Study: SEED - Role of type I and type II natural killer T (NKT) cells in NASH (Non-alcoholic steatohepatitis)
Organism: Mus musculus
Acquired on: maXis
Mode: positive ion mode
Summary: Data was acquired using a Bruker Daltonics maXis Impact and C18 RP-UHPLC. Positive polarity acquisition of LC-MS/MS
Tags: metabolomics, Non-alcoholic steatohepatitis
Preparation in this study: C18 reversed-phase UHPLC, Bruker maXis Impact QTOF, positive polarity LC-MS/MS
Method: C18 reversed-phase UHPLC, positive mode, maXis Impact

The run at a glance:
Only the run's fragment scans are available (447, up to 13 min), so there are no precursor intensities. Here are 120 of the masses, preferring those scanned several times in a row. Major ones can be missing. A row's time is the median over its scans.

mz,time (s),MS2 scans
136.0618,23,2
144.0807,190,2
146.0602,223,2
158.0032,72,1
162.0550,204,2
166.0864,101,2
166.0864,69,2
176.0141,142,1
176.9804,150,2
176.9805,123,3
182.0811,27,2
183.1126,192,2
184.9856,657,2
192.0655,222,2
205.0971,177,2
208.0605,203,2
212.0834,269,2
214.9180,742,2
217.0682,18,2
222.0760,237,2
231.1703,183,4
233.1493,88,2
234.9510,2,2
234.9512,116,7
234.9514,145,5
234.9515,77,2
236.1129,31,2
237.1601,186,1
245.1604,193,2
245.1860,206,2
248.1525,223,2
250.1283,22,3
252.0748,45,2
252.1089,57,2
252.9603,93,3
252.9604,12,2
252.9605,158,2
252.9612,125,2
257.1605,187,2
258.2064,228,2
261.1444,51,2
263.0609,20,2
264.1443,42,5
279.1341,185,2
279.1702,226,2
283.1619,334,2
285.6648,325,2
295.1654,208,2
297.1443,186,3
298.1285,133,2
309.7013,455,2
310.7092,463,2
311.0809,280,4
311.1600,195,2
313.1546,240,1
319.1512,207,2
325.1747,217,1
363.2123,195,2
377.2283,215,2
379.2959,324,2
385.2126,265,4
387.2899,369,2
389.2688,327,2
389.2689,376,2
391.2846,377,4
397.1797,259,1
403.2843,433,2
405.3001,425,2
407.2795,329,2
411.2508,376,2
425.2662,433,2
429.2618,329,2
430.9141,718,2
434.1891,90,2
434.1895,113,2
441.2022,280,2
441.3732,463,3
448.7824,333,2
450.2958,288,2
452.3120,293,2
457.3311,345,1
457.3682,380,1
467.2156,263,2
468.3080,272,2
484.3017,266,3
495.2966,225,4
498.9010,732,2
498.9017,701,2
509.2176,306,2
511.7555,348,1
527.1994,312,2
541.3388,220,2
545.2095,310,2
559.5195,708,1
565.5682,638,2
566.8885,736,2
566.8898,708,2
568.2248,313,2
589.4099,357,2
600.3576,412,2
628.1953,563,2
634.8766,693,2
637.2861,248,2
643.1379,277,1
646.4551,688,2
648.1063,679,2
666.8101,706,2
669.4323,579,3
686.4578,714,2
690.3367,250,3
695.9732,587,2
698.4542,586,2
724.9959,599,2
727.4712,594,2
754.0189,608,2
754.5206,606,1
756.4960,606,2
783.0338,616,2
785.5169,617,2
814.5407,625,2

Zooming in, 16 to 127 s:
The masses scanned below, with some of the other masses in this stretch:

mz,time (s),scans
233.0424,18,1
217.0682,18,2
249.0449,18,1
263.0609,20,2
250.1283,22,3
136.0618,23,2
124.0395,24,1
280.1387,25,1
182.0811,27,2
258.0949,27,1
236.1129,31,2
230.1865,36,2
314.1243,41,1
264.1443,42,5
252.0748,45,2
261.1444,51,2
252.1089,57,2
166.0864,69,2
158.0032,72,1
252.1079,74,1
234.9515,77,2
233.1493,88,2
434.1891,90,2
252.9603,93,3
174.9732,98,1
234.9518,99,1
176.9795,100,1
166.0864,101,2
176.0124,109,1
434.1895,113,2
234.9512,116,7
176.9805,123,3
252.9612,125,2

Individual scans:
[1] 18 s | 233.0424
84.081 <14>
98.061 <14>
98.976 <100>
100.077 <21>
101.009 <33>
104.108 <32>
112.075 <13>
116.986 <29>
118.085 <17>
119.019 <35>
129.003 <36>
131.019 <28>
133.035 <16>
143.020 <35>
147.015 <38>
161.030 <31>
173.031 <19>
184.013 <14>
Fragments with one fitting formula: 84.081 C5H10N+.

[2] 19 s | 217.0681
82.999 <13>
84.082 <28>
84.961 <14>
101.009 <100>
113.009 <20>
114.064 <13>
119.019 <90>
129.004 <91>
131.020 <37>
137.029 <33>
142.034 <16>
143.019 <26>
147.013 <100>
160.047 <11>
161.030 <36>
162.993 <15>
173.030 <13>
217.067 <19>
Unassigned.

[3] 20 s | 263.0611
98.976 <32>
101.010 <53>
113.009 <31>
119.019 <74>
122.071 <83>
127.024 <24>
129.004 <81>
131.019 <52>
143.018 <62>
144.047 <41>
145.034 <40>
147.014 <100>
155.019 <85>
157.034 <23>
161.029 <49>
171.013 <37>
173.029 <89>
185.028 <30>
Precursor loses C5H8O4 to 131.019. Fragments with one fitting formula: 122.071 C6H8N3+.

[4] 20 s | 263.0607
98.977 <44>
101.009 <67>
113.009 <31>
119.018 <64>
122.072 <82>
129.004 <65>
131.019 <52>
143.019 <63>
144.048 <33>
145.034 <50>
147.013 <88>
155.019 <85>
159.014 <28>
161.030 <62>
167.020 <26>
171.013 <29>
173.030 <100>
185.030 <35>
Precursor loses C5H8O4 to 131.019, C6H10O5 to 101.009. Fragments with one fitting formula: 122.072 C6H8N3+.

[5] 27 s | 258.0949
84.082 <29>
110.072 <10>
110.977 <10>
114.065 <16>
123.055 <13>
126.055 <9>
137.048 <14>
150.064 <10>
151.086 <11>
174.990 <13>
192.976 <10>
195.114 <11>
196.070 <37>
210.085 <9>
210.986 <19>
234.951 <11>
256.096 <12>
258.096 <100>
Composition C9H17NNaO6+; not identified further. This ion alone may not settle the call.

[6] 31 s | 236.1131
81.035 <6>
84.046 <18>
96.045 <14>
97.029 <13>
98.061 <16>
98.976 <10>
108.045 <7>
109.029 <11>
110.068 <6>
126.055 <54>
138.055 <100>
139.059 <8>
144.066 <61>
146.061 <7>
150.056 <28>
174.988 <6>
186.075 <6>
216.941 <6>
[M+H]+ of C9H17NO6; best candidate, uncertain: Methyl 2-acetamido-2-deoxy-glucopyranoside, COC1OC(CO)C(O)C(O)C1NC(C)=O. Confidence 0.52.
Possible structures for C9H17NO6 [M+H]+ (probability): Methyl 2-acetamido-2-deoxy-glucopyranoside, COC1OC(CO)C(O)C(O)C1NC(C)=O 52%; COC1C(O)C(CO)OC(O)C1NC(C)=O 12%; none of these 36%
Fragment ions: 150.056 C8H8NO2+; 146.061 C9H8NO+; 144.066 C6H10NO3+ (loss of C3H8O3); 138.055 C7H8NO2+; 126.055 C6H8NO2+; 109.029 C6H5O2+; 108.045 C6H6NO+; 98.061 C5H8NO+ (loss of C4H10O5); 97.029 C5H5O2+; 96.045 C5H6NO+

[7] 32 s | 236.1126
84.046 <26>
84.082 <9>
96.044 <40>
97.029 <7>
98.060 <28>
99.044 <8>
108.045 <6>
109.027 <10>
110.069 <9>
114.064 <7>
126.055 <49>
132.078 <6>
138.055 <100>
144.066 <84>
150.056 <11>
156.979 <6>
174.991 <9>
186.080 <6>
[M+H]+ of C9H17NO6; best candidate, uncertain: Methyl 2-acetamido-2-deoxy-glucopyranoside, COC1OC(CO)C(O)C(O)C1NC(C)=O. Confidence 0.53.
Possible structures for C9H17NO6 [M+H]+ (probability): Methyl 2-acetamido-2-deoxy-glucopyranoside, COC1OC(CO)C(O)C(O)C1NC(C)=O 53%; COC1C(O)C(CO)OC(O)C1NC(C)=O 12%; none of these 35%
Fragment ions: 150.056 C8H8NO2+; 144.066 C6H10NO3+ (loss of C3H8O3); 138.055 C7H8NO2+; 126.055 C6H8NO2+; 108.045 C6H6NO+; 99.044 C5H7O2+ (loss of C4H11NO4); 98.060 C5H8NO+ (loss of C4H10O5); 97.029 C5H5O2+; 96.044 C5H6NO+; 84.082 C5H10N+ (loss of C4H8O6)

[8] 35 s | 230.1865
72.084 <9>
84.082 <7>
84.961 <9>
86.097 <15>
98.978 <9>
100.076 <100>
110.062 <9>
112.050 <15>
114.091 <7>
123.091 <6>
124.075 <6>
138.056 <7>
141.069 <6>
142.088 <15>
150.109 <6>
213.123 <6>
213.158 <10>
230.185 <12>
Ion C11H24N3O2+, likely [M+H]+ of C11H23N3O2; structure open. Confidence 0.71.
Fragment ions: 230.185 C11H24N3O2+ precursor; 114.091 C6H12NO+ (loss of C5H12N2O); 112.050 C4H6N3O+; 100.076 C5H10NO+ (loss of C6H14N2O); 86.097 C5H12N+ (loss of C6H12N2O2); 84.082 C5H10N+ (loss of C6H14N2O2)

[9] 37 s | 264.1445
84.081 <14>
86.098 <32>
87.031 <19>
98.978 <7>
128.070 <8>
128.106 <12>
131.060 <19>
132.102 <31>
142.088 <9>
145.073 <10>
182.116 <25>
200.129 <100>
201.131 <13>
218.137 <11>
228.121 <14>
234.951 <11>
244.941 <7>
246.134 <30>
Ion C11H22NO6+, likely [M+H]+ of C11H21NO6; structure open. A better scan would help confirm this. Confidence 0.76.
Fragment ions: 246.134 C11H20NO5+ (loss of H2O); 200.129 C10H18NO3+ (loss of CH2O2 + H2O); 132.102 C6H14NO2+ (loss of C5H8O4); 84.081 C5H10N+ (loss of C6H12O6)

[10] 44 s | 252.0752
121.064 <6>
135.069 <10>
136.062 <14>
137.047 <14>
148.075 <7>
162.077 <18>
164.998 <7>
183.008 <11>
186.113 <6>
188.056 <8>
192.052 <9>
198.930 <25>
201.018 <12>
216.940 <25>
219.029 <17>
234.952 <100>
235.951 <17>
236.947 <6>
Fragments with one fitting formula: 162.077 C6H12NO4+, 136.062 C5H6N5+.

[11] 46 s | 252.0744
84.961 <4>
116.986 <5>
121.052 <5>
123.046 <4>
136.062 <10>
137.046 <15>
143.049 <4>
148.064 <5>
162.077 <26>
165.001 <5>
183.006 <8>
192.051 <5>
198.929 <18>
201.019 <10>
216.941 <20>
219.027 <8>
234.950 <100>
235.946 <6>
Fragments with one fitting formula: 137.046 C5H5N4O+, 136.062 C5H6N5+.

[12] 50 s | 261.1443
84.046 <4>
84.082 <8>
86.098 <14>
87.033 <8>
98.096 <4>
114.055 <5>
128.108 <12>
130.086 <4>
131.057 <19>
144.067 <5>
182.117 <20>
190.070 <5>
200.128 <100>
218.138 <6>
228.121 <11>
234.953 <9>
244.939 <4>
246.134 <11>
Ion C11H21N2O5+, likely [M+H]+ of C11H20N2O5; structure open. Confidence 0.91. Likely class: Carboxylic acids and derivatives. A better scan would help confirm this.
Fragment ions: 218.138 C10H20NO4+ (loss of HNCO); 200.128 C10H18NO3+ (loss of CH3NO2); 182.117 C10H16NO2+ (loss of CH5NO3); 130.086 C6H12NO2+ (loss of C5H9NO3); 114.055 C5H8NO2+ (loss of C6H13NO3)

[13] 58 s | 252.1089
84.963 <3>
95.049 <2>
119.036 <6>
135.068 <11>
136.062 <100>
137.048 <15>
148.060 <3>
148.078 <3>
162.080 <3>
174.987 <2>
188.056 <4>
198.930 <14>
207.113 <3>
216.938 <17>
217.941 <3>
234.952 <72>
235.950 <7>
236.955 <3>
[M+H]+ of C10H13N5O3; best candidate, uncertain: Deoxyadenosine, Nc1ncnc2c1ncn2C1CC(O)C(CO)O1. Confidence 0.62.
Possible structures for C10H13N5O3 [M+H]+ (probability): Deoxyadenosine, Nc1ncnc2c1ncn2C1CC(O)C(CO)O1 62%; cordycepin, Nc1ncnc2c1ncn2C1OC(CO)CC1O 5%; 5'-deoxyadenosine, CC1OC(n2cnc3c(N)ncnc32)C(O)C1O 4%; none of these 29%
Fragment ions: 137.048 C7H7NO2+•; 136.062 C5H6N5+ (loss of C5H8O3); 135.068 C8H9NO+•

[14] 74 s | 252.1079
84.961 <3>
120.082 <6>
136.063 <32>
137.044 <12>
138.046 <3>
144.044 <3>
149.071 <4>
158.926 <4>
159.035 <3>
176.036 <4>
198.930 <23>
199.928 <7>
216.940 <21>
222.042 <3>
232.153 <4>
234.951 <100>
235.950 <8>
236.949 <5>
Tentative composition C10H14N5O3+. Much of the strong signal is not assigned to this ion.

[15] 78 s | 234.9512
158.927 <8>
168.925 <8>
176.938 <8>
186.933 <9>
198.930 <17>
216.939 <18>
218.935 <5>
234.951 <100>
Likely inorganic or metal-containing ion. Confidence 0.80.

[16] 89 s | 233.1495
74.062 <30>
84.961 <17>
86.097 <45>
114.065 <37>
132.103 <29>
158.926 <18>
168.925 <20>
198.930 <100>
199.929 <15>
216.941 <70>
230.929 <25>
Tentative composition C10H21N2O4+. Much of the strong signal is not assigned to this ion.

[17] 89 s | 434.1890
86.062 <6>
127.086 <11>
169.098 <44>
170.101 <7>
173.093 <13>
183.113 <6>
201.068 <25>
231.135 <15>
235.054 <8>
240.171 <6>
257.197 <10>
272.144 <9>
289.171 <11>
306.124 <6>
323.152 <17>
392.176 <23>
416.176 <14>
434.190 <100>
Ion C17H32N5O4S2+, likely [M+H]+ of C17H31N5O4S2; structure open. A better scan would help confirm this. Confidence 0.79.
Fragment ions: 434.190 C17H32N5O4S2+ precursor; 306.124 C10H20N5O4S+ (loss of C7H12S); 257.197 C12H25N4O2+ (loss of C5H7NO2S2); 240.171 C12H22N3O2+ (loss of C5H10N2O2S2); 235.054 C11H11N2O2S+; 231.135 C10H19N2O4+; 201.068 C6H11N5OS+•; 183.113 C9H15N2O2+; 173.093 C7H13N2O3+; 169.098 C8H13N2O2+; 127.086 C6H11N2O+

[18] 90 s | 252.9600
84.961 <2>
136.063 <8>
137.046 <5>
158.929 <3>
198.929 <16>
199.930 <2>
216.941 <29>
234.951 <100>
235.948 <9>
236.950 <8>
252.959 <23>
Likely inorganic or metal-containing ion. Confidence 0.80.

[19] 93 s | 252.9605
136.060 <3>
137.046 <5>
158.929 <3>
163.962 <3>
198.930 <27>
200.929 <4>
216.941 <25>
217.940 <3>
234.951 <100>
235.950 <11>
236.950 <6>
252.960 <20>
Likely inorganic or metal-containing ion. Confidence 0.80.

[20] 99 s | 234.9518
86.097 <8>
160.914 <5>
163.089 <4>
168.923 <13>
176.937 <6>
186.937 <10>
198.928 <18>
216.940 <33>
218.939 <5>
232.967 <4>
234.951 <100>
Likely inorganic or metal-containing ion. Confidence 0.80.

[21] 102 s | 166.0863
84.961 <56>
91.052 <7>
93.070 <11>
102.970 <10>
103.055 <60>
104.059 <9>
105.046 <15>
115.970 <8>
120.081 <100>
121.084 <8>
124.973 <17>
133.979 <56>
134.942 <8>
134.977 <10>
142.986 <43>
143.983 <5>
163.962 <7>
Composition C9H12NO2+; not identified further. A better scan would help confirm this. Much of the strong signal is not assigned to this ion.

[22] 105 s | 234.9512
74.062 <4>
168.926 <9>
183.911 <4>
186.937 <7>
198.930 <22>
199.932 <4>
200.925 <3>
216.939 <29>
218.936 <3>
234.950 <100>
Likely inorganic or metal-containing ion. Confidence 0.80.

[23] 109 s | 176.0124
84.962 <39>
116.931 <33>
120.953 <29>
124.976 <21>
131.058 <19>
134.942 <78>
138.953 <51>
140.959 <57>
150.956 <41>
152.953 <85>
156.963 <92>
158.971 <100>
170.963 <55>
Likely inorganic or metal-containing ion. Confidence 0.80.

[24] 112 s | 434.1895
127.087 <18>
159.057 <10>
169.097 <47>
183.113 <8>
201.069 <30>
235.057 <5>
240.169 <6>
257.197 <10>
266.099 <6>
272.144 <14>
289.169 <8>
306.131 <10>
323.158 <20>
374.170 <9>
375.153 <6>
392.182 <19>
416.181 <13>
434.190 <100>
Ion C17H32N5O4S2+, likely [M+H]+ of C17H31N5O4S2; structure open. Confidence 0.84. Likely class: Carboxylic acids and derivatives.
Fragment ions: 434.190 C17H32N5O4S2+ precursor; 375.153 C15H27N4O3S2+ (loss of C2H5NO); 323.158 C12H27N4O2S2+ (loss of C5H5NO2); 306.131 C12H24N3O2S2+ (loss of C5H8N2O2); 289.169 C12H25N4O2S+ (loss of C5H7NO2S); 272.144 C12H22N3O2S+ (loss of C5H10N2O2S); 266.099 C9H20N3O2S2+ (loss of C8H12N2O2); 257.197 C12H25N4O2+ (loss of C5H7NO2S2); 183.113 C9H15N2O2+; 169.097 C8H13N2O2+; 127.087 C6H11N2O+

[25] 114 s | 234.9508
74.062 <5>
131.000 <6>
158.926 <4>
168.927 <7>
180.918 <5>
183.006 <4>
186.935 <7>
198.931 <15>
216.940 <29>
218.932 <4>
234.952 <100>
Likely inorganic or metal-containing ion. Confidence 0.80.

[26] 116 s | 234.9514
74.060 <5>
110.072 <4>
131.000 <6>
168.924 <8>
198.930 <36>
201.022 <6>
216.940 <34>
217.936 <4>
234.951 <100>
Likely inorganic or metal-containing ion. Confidence 0.80.

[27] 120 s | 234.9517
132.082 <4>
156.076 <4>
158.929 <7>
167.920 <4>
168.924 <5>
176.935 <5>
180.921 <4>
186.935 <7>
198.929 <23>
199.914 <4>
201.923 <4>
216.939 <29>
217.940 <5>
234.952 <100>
Likely inorganic or metal-containing ion. Confidence 0.80.

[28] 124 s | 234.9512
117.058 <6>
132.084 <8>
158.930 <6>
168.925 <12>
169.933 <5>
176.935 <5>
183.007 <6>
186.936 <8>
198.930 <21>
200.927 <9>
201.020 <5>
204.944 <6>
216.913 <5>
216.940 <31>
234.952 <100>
Likely inorganic or metal-containing ion. Confidence 0.80.

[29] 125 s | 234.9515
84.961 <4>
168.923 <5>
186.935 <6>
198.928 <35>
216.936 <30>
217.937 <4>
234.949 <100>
Likely inorganic or metal-containing ion. Confidence 0.80.

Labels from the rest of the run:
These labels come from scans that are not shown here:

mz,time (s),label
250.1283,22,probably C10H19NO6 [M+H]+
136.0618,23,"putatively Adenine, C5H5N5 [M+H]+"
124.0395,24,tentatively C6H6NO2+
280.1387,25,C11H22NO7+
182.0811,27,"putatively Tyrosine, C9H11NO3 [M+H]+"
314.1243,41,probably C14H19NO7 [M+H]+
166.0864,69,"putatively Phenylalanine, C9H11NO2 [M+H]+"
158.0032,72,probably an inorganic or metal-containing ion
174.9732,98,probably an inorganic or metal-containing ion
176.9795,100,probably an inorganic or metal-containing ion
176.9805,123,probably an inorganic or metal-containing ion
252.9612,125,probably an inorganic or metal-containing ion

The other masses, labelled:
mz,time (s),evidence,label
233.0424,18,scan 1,not assigned
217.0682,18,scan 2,not assigned
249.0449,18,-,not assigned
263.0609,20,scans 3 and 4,not assigned
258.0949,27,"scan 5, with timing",probably [M+Na]+ of the molecule that gives 236.1129 (tentatively Methyl 2-acetamido-2-deoxy-glucopyranoside)
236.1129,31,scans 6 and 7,"tentatively Methyl 2-acetamido-2-deoxy-glucopyranoside, C9H17NO6 [M+H]+"
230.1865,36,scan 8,probably C11H23N3O2 [M+H]+
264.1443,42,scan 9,probably C11H21NO6 [M+H]+
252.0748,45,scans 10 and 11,not assigned
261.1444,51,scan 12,probably C11H20N2O5 [M+H]+
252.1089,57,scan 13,"tentatively Deoxyadenosine, C10H13N5O3 [M+H]+"
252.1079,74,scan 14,tentatively C10H14N5O3+ (the spectrum may be mixed)
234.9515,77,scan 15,probably an inorganic or metal-containing ion
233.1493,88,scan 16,tentatively C10H21N2O4+ (the spectrum may be mixed)
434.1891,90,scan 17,probably C17H31N5O4S2 [M+H]+
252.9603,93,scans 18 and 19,probably an inorganic or metal-containing ion
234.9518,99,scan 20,probably an inorganic or metal-containing ion
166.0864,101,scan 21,probably C9H12NO2+ (the spectrum may be mixed)
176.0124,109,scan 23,probably an inorganic or metal-containing ion
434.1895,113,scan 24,probably C17H31N5O4S2 [M+H]+
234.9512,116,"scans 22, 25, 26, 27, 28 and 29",probably an inorganic or metal-containing ion

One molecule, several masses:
- At 31 s, 2 masses probably come from one molecule, tentatively Methyl 2-acetamido-2-deoxy-glucopyranoside (C9H17NO6): 236.1129 [M+H]+ and 258.0949 [M+Na]+.